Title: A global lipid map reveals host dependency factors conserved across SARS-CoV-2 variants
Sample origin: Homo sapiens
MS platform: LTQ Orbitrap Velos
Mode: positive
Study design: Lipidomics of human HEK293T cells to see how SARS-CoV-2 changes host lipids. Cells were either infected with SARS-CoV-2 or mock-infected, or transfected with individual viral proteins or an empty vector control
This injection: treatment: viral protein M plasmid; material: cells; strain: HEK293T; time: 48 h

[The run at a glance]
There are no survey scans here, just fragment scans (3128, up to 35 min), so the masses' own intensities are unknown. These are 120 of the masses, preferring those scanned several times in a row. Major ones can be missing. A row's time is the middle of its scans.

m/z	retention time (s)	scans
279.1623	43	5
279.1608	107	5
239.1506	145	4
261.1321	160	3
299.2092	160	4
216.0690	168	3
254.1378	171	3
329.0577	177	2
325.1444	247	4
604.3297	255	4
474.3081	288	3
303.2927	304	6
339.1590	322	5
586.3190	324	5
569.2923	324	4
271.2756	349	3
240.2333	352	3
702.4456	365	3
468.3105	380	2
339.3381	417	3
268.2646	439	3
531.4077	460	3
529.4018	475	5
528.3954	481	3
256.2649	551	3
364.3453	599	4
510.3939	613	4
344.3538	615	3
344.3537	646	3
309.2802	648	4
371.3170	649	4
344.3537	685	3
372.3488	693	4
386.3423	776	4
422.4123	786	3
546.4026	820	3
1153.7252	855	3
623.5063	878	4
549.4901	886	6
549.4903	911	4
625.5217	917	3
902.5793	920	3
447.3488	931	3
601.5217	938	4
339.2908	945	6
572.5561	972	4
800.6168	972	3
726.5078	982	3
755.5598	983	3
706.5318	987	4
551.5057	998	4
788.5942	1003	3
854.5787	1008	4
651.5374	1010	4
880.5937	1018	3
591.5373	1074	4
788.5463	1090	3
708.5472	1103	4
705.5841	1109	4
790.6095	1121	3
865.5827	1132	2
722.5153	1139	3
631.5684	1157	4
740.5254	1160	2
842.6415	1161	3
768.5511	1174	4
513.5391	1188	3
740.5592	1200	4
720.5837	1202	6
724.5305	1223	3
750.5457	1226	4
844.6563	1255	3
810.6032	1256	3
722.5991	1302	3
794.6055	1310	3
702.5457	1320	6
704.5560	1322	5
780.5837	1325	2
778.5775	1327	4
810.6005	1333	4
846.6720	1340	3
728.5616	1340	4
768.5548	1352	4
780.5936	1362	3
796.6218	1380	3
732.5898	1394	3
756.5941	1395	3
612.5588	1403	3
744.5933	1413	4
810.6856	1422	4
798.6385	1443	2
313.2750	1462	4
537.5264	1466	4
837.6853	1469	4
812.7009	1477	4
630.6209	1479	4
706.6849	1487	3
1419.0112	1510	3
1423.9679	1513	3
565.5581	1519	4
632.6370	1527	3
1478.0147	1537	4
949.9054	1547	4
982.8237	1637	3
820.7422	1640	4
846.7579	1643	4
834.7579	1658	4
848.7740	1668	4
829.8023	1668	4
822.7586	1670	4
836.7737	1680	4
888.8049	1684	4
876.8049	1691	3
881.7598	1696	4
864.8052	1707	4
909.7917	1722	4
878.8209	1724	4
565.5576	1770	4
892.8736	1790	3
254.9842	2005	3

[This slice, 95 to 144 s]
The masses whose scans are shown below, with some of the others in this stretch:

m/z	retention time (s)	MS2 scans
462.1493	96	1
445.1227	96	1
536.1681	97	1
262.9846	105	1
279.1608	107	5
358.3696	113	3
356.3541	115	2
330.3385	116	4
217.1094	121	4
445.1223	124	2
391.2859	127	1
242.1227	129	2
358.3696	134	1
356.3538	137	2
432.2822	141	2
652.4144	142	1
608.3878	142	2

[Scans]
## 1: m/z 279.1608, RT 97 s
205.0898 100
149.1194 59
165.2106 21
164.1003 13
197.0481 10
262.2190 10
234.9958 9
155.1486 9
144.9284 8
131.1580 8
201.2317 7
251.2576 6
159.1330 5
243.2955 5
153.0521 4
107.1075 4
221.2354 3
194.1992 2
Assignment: Tentative composition C16H23O4+. A better scan would help confirm this. Much of the strong signal is not assigned to this ion.

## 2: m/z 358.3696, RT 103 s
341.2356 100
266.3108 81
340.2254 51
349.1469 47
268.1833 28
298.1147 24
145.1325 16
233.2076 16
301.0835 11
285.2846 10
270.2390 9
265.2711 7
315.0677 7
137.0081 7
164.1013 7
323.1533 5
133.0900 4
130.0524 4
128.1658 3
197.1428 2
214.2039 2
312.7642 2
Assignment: Tentative composition C22H48NO2+. Much of the strong signal is not assigned to this ion.

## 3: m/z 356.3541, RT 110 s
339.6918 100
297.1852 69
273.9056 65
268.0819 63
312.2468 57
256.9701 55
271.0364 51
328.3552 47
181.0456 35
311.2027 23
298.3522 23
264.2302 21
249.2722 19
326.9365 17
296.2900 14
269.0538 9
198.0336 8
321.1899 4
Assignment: Tentative composition C22H46NO2+. A better scan would help confirm this. Much of the strong signal is not assigned to this ion.

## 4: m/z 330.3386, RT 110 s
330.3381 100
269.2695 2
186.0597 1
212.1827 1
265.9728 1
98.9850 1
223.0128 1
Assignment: Tentative composition C20H44NO2+. A better scan would help confirm this.

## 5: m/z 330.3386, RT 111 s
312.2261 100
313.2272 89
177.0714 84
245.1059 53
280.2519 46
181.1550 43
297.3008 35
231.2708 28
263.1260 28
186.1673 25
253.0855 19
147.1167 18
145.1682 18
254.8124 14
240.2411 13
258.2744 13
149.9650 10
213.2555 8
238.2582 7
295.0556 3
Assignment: Tentative composition C20H44NO2+. A better scan would help confirm this. Much of the strong signal is not assigned to this ion.

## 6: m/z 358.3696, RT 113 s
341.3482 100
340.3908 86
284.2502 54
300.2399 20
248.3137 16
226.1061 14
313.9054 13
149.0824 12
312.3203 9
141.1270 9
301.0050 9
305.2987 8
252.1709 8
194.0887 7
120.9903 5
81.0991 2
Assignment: Tentative composition C22H48NO2+. Much of the strong signal is not assigned to this ion.

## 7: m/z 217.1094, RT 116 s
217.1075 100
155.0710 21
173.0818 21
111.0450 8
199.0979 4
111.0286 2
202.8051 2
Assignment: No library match. No confident formula. Losses from the precursor: H2O to 199.0979. By mass alone: 173.0818 C8H13O4+, 155.0710 C8H11O3+, 111.0450 C6H7O2+.

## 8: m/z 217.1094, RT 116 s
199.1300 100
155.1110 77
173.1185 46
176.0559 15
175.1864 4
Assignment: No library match. No confident formula. Losses from the precursor: CO2 to 173.1185. By mass alone: 173.1185 C9H17O3+.

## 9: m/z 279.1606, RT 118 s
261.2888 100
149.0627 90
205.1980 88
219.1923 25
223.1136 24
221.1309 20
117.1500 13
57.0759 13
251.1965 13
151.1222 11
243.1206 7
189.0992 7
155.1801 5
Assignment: Tentative composition C16H23O4+. A better scan would help confirm this. Much of the strong signal is not assigned to this ion.

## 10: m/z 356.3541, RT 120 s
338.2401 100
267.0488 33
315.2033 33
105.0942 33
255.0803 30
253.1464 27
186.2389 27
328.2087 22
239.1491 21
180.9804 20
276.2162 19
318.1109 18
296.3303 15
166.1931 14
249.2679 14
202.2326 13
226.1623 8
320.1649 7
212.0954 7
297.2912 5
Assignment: Tentative composition C22H46NO2+. Much of the strong signal is not assigned to this ion.

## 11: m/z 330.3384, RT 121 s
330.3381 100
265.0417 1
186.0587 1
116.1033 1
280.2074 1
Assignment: Tentative composition C20H44NO2+.

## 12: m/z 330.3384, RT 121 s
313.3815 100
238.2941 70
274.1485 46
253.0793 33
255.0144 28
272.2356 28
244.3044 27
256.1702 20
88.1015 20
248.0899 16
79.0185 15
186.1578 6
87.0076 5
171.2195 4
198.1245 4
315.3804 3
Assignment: Tentative composition C20H44NO2+. Much of the strong signal is not assigned to this ion.

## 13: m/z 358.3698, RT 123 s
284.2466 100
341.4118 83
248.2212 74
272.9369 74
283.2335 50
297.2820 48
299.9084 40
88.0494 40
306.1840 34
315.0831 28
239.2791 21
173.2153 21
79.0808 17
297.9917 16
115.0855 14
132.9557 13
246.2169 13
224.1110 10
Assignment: Tentative composition C22H48NO2+. A better scan would help confirm this. Much of the strong signal is not assigned to this ion.

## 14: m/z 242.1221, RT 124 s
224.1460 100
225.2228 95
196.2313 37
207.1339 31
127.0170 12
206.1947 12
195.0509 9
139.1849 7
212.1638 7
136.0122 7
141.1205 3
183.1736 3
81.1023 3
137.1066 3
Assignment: Tentative composition C12H20NO2S+. A better scan would help confirm this. Much of the strong signal is not assigned to this ion.

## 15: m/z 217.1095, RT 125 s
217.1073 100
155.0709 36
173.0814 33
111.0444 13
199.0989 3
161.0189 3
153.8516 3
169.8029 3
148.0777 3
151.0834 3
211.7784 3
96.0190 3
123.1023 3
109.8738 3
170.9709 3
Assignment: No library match. No confident formula. By mass alone: 155.0709 C8H11O3+.

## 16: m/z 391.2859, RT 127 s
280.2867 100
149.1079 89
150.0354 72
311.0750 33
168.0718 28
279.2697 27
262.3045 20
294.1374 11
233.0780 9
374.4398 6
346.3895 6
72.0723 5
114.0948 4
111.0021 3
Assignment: Tentative composition C24H39O4+. A better scan would help confirm this. Much of the strong signal is not assigned to this ion.

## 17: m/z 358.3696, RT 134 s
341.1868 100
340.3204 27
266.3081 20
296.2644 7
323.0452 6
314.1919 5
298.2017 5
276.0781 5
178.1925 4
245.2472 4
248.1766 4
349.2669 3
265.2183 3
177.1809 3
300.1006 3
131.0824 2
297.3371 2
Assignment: Tentative composition C22H48NO2+. Much of the strong signal is not assigned to this ion.

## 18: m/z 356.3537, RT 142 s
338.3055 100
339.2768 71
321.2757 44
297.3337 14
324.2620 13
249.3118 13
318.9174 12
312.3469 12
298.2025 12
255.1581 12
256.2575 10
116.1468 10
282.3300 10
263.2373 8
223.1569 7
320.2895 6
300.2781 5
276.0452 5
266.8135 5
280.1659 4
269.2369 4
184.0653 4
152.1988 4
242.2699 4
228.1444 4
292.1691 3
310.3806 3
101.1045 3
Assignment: Tentative composition C22H46NO2+. Much of the strong signal is not assigned to this ion.

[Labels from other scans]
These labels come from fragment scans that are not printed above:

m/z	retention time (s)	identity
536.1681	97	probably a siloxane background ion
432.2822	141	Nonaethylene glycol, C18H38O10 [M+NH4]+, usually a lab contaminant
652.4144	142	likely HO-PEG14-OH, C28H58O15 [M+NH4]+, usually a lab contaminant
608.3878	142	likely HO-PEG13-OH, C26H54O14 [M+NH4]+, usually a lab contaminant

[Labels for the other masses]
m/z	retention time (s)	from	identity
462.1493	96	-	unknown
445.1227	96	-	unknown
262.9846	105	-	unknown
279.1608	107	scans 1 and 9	tentatively C16H23O4+ (the spectrum may be mixed)
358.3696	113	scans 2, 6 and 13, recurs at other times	tentatively C22H48NO2+ (the spectrum may be mixed) (perhaps background, or a peak's tail)
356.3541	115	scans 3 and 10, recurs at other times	tentatively C22H46NO2+ (the spectrum may be mixed) (perhaps background, or a peak's tail)
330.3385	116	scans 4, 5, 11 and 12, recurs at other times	tentatively C20H44NO2+ (perhaps background, or a peak's tail)
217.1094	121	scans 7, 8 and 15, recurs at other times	unknown (perhaps background, or a peak's tail)
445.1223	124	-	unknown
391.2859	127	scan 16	tentatively C24H39O4+ (the spectrum may be mixed)
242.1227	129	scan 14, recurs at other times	tentatively C12H20NO2S+ (the spectrum may be mixed) (perhaps background, or a peak's tail)
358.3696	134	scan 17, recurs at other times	tentatively C22H48NO2+ (the spectrum may be mixed) (perhaps background, or a peak's tail)
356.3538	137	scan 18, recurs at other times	tentatively C22H46NO2+ (the spectrum may be mixed) (perhaps background, or a peak's tail)